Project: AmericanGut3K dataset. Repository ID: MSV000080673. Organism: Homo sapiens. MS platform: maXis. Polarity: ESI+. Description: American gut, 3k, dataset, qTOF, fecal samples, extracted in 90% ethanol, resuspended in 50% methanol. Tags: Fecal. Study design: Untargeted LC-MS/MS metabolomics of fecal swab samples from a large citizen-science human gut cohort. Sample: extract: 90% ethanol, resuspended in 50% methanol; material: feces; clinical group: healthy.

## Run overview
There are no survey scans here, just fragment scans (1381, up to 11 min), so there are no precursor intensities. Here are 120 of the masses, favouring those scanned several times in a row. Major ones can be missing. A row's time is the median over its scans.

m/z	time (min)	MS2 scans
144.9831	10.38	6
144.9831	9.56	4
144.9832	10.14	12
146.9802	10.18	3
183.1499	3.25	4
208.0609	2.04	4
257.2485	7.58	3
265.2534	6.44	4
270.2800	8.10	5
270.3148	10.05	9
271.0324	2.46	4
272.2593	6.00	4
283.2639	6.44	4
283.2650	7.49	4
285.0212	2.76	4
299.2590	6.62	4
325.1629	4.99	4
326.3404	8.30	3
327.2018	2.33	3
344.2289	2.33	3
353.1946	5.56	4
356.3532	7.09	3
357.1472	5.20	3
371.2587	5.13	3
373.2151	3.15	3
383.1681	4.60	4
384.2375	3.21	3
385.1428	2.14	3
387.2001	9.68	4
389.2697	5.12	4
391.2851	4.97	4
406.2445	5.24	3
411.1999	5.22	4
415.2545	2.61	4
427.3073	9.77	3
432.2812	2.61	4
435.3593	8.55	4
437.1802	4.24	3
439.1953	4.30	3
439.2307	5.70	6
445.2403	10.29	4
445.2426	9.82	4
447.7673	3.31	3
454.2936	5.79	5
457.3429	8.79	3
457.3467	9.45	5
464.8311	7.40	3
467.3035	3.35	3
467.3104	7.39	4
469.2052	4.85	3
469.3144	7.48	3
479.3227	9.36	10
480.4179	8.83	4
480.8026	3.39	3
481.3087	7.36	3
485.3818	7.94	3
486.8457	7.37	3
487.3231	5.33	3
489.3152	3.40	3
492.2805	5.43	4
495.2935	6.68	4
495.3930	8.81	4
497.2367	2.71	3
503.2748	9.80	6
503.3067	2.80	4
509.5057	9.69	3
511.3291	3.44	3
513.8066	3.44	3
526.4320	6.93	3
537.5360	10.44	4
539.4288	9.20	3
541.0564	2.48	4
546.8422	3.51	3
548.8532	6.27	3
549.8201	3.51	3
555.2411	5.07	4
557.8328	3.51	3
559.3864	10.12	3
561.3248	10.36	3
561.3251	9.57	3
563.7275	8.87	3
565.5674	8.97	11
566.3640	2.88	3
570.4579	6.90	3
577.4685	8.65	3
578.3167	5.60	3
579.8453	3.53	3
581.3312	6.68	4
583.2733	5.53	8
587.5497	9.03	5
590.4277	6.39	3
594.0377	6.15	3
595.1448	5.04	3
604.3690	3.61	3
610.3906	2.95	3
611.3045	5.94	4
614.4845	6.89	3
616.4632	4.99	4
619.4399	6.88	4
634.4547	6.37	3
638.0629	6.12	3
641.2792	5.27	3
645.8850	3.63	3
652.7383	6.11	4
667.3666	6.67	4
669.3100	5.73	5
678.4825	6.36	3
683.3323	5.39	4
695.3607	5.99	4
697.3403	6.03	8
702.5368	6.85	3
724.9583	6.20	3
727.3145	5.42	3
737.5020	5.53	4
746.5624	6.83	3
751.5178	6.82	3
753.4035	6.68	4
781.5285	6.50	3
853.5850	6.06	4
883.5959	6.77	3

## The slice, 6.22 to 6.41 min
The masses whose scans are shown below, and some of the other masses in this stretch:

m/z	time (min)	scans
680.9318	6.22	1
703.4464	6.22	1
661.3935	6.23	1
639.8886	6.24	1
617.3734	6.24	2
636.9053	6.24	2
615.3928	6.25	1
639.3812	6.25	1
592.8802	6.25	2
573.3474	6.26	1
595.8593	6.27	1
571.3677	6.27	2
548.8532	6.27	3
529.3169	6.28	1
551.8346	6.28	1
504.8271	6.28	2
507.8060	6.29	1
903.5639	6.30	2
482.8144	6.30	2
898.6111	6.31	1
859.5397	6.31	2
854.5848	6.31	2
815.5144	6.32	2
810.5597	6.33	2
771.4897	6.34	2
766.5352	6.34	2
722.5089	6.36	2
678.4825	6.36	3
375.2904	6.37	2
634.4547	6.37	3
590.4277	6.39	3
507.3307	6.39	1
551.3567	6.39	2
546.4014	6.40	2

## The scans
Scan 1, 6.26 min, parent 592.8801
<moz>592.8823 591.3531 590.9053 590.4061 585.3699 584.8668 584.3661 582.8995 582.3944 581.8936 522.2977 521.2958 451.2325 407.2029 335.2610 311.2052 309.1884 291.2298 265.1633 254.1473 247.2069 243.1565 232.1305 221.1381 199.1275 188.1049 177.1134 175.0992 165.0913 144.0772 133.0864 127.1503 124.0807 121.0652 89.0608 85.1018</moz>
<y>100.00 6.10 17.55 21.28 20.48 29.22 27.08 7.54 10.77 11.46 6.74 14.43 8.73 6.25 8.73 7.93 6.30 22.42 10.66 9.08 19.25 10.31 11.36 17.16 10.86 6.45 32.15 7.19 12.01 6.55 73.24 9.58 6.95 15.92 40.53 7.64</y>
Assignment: Fragments with one fitting formula: 121.0652 C8H9O+, 85.1018 C6H13+. No formula scored well. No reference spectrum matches.

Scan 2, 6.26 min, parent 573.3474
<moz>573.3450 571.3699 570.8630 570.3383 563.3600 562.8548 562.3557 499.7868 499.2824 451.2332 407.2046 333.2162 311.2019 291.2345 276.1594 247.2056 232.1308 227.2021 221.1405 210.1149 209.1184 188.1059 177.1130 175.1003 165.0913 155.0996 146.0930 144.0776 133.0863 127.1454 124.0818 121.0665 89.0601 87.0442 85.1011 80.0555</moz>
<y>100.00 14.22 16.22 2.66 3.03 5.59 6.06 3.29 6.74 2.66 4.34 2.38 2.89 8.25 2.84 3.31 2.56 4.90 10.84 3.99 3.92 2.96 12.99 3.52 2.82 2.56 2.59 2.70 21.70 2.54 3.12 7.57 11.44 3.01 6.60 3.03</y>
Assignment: Fragments with one fitting formula: 89.0601 C4H9O2+, 87.0442 C4H7O2+, 85.1011 C6H13+. Possible markers: 89.0601 (polyethylene glycol unit). No formula scored well. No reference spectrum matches.

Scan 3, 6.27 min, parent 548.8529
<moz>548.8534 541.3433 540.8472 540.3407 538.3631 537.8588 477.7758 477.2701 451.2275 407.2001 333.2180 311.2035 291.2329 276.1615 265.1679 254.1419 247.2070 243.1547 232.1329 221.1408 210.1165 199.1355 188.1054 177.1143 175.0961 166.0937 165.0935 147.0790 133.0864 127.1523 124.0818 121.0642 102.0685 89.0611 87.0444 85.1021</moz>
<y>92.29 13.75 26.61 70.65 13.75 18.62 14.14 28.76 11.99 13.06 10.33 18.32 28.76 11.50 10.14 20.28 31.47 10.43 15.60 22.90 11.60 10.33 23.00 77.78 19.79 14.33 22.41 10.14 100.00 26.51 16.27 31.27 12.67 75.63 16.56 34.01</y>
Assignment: Fragments with one fitting formula: 87.0444 C4H7O2+. No formula scored well. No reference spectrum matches.

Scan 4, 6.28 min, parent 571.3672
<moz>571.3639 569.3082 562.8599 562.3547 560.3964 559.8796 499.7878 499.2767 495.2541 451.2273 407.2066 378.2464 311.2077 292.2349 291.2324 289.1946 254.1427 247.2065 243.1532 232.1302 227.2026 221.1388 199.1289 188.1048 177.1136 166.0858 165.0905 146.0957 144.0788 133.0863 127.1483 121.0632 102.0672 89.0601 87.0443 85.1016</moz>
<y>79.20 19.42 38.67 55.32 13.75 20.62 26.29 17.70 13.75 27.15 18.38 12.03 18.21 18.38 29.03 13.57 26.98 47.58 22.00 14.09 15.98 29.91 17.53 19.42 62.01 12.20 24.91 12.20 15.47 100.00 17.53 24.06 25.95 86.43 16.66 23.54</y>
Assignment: Best ion formula, uncertain: C27H55O12+. This scan alone may not settle the call. Estimated probability 0.81.
Peak formulas, by exact mass: 85.1016: C6H13+; 87.0443: C4H7O2+; 89.0601: C4H9O2+; 127.1483: C9H19+; 165.0905: C10H13O2+; 221.1388: C10H21O5+; 247.2065: C17H27O+; 289.1946: C22H25+; 291.2324: C19H31O2+; 311.2077: C14H31O7+; 499.2767: C22H43O12+; 571.3639: C27H55O12+ (precursor)

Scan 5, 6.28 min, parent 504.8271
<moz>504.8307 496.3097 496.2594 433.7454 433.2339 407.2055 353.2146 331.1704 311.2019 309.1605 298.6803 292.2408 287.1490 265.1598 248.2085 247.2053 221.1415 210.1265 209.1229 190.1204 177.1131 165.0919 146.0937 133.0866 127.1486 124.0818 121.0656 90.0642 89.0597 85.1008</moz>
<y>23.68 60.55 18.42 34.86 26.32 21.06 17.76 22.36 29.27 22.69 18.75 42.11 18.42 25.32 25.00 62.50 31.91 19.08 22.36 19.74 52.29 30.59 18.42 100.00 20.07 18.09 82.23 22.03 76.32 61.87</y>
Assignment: Fragments with one fitting formula: 127.1486 C9H19+, 89.0597 C4H9O2+, 85.1008 C6H13+. Possible markers: 89.0597 (polyethylene glycol unit). No formula scored well. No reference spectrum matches.

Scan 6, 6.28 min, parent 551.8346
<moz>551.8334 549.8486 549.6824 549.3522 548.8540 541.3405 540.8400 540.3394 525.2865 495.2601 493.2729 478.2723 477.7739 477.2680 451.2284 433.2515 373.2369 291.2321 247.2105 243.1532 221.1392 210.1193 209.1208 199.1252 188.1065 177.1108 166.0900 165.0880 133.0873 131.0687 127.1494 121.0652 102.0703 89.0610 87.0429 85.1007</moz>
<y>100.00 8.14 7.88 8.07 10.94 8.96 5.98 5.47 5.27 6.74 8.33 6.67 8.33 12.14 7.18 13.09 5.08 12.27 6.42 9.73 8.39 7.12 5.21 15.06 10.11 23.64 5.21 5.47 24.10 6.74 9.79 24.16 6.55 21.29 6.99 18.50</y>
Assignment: Fragments with one fitting formula: 121.0652 C8H9O+, 87.0429 C4H7O2+, 85.1007 C6H13+. No formula scored well. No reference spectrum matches.

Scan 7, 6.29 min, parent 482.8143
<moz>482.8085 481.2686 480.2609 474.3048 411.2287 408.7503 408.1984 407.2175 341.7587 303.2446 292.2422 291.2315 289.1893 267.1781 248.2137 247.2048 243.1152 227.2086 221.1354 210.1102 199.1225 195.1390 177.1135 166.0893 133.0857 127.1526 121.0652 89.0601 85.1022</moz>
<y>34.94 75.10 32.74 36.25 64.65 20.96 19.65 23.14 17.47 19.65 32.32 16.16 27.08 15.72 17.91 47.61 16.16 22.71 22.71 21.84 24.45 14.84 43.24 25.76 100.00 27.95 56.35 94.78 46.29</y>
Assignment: Fragments with one fitting formula: 121.0652 C8H9O+, 89.0601 C4H9O2+. Possible markers: 89.0601 (polyethylene glycol unit). No formula scored well. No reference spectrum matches.

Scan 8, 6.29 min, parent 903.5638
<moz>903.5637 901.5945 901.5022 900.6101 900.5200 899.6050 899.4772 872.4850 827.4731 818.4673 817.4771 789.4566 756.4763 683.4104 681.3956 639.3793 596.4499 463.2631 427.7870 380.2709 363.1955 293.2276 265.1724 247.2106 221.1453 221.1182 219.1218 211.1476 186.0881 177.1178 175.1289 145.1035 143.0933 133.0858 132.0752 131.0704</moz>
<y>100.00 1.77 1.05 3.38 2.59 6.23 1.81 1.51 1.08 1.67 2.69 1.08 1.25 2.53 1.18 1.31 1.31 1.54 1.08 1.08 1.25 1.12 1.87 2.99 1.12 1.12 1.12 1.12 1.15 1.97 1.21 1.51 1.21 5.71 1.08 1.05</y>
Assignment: Best ion formula, uncertain: C45H84NaO16+. This ion alone may not settle the call.

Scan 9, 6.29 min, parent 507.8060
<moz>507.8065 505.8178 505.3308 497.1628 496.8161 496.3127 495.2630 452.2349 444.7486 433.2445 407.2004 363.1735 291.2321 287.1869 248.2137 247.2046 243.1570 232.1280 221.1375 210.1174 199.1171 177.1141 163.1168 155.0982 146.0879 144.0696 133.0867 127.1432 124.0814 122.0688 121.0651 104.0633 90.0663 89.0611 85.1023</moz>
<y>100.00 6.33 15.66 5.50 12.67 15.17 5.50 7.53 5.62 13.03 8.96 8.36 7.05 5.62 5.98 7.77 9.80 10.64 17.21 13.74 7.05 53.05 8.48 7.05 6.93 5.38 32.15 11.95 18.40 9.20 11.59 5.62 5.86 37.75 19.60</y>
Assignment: Fragments with one fitting formula: 121.0651 C8H9O+. No formula scored well. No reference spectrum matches.

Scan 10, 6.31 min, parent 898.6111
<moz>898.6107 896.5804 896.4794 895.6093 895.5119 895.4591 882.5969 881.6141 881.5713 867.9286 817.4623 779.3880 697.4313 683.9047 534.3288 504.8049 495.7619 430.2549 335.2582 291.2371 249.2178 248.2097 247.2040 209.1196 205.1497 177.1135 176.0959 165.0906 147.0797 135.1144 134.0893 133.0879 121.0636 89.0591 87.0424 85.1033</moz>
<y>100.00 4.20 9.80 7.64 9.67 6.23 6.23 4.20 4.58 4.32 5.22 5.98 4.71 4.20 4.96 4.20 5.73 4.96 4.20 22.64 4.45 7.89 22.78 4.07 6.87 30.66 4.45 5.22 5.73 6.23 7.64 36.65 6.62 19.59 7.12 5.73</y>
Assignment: Best ion formula, uncertain: C45H88NO16+. This scan alone may not settle the call.

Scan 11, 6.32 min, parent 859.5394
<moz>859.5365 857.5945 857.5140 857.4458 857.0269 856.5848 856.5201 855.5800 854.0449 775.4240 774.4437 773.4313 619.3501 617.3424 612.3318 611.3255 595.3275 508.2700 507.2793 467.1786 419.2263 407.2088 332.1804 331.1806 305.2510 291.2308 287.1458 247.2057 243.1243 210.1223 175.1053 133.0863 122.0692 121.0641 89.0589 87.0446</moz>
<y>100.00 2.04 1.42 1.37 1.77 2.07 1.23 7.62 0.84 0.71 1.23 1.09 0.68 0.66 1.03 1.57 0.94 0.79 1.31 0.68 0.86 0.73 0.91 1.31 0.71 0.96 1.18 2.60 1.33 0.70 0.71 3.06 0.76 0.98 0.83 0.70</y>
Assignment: Best ion formula, uncertain: C43H80NaO15+. This scan alone may not settle the call.

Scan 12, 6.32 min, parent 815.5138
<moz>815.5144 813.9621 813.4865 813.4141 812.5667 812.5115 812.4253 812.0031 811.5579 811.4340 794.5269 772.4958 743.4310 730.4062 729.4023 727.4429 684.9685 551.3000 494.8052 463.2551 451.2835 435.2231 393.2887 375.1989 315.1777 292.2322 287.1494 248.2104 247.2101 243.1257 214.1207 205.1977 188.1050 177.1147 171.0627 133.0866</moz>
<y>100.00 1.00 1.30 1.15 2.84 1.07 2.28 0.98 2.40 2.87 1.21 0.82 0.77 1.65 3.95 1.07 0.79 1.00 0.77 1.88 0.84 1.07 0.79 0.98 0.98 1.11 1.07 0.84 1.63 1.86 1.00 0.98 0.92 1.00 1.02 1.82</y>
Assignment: Best ion formula, uncertain: C41H76NaO14+. This ion alone may not settle the call.

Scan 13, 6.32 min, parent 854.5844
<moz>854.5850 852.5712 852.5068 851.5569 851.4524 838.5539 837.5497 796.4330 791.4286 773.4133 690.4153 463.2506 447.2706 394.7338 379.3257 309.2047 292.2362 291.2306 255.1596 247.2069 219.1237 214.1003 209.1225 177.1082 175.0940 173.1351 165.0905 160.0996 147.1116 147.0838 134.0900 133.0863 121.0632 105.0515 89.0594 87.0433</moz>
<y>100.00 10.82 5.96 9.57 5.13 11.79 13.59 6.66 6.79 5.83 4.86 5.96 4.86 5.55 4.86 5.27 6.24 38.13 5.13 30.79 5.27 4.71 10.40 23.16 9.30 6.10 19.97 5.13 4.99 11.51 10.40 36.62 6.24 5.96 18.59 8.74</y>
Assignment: Best ion formula, uncertain: C43H84NO15+. This scan alone may not settle the call.

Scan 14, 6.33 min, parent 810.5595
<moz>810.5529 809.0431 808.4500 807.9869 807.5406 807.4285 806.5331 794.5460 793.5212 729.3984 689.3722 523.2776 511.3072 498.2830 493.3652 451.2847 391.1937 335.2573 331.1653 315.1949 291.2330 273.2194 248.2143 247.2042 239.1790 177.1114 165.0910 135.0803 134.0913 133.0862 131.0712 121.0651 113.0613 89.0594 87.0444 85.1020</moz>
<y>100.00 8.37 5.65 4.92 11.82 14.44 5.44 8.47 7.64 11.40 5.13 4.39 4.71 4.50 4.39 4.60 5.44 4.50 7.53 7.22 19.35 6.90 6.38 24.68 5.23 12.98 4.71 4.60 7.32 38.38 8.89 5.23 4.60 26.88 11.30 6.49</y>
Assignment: Likely formula C41H76O14 ([M+NH4]+, ion C41H80NO14+). Estimated probability 0.75.
Candidates for C41H76O14 [M+NH4]+, with the chance of each: 0.50 CCCCCCCCCc1ccc(OCCOCCOCCOCCOCCOCCOCCOCCOCCOCCOCCOCCOCCO)cc1; 0.03 CCCCCCC(C)(C)c1ccc(OCCOCCOCCOCCOCCOCCOCCOCCOCCOCCOCCOCCOCCO)cc1; 0.47 not listed
Peak formulas, by exact mass: 85.1020: C6H13+; 87.0444: C4H7O2+; 89.0594: C4H9O2+; 121.0651: C8H9O+; 135.0803: C9H11O+; 165.0910: C10H13O2+; 239.1790: C18H23+; 247.2042: C17H27O+; 248.2143: C17H28O+•; 273.2194: C19H29O+; 291.2330: C19H31O2+; 315.1949: C20H27O3+; 335.2573: C21H35O3+; 391.1937: C18H31O9+; 511.3072: C24H47O11+; 810.5529: C41H80NO14+ (precursor)

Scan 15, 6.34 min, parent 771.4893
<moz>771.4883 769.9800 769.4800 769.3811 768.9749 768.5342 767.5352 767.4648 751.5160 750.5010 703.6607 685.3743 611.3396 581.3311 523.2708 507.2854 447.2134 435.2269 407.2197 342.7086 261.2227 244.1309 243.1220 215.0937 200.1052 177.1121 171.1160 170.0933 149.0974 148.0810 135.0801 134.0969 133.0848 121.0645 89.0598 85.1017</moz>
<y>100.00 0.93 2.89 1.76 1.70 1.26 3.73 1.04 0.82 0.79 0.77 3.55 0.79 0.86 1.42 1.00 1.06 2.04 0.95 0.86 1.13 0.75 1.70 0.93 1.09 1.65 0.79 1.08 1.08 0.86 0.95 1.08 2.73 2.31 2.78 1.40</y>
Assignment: Best ion formula, uncertain: C39H72NaO13+. This scan alone may not settle the call.

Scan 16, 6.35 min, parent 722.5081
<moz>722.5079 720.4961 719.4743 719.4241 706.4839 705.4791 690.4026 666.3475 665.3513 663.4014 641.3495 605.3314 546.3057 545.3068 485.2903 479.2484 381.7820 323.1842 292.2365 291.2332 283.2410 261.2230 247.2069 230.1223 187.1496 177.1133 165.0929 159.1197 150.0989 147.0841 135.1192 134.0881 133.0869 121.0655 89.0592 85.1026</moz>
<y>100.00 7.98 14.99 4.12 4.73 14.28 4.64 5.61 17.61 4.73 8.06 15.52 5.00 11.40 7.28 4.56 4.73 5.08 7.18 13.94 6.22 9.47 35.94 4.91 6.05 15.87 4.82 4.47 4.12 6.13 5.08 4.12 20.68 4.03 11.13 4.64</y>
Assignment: The ion is C37H72NO12+. This scan alone may not settle the call.

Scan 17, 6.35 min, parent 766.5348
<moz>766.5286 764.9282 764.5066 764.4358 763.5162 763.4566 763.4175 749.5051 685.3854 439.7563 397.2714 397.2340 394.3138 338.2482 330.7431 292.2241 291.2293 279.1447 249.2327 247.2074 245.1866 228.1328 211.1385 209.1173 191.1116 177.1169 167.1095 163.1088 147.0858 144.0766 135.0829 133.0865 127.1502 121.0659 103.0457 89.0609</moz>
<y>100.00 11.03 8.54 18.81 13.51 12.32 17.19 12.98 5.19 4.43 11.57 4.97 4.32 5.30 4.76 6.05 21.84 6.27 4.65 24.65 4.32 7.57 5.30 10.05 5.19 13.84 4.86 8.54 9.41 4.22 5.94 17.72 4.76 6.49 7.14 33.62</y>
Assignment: Best ion formula, uncertain: C39H76NO13+. This scan alone may not settle the call.

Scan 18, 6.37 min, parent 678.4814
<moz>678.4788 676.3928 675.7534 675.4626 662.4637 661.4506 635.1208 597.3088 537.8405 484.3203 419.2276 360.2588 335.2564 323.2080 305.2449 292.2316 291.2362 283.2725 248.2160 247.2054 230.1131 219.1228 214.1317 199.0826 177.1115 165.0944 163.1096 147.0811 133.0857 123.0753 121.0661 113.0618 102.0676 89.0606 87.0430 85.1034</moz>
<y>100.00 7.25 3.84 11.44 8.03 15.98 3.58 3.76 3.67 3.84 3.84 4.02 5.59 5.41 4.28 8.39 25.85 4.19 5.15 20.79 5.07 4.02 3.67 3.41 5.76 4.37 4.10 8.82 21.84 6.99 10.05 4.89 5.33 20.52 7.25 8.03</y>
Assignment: The ion is C35H68NO11+. This scan alone may not settle the call.

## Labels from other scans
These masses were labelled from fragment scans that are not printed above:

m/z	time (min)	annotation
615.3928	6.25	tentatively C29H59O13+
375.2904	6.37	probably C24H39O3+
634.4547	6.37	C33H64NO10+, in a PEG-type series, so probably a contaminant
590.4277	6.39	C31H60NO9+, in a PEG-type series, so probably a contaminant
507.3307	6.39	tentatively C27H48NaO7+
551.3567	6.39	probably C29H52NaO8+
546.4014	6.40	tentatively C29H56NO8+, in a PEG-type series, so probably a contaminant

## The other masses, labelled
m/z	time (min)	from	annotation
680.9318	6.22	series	probably an ethoxylated polymer, in a series with steps of C2H4O
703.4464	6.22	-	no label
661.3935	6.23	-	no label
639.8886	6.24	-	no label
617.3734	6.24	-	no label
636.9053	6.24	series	probably an ethoxylated polymer, in a series with steps of C2H4O
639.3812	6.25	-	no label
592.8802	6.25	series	probably an ethoxylated polymer, in a series with steps of C2H4O
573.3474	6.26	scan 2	no label
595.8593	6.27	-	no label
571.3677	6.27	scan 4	tentatively C27H55O12+
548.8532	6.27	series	probably an ethoxylated polymer, in a series with steps of C2H4O
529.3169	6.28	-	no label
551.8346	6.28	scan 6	no label
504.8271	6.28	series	probably an ethoxylated polymer, in a series with steps of C2H4O
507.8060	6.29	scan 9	no label
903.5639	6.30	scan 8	tentatively C45H84NaO16+
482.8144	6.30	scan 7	no label
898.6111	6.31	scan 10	tentatively C45H88NO16+, in a PEG-type series, so probably a contaminant
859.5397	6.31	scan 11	tentatively C43H80NaO15+
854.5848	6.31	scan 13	tentatively C43H84NO15+, in a PEG-type series, so probably a contaminant
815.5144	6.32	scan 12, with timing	probably [M+Na]+ of the molecule that gives 810.5597 (C41H76O14), in a PEG-type series, so probably a contaminant
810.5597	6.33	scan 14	probably C41H76O14 [M+NH4]+, in a PEG-type series, so probably a contaminant
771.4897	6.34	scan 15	tentatively C39H72NaO13+
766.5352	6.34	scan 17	tentatively C39H76NO13+, in a PEG-type series, so probably a contaminant
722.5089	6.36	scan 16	probably C37H72NO12+, in a PEG-type series, so probably a contaminant
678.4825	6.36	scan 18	probably C35H68NO11+, in a PEG-type series, so probably a contaminant

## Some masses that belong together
- At 6.33 min, 2 masses probably come from one molecule, C41H76O14, in a PEG-type series, so probably a contaminant: 810.5597 [M+NH4]+ and 815.5144 [M+Na]+.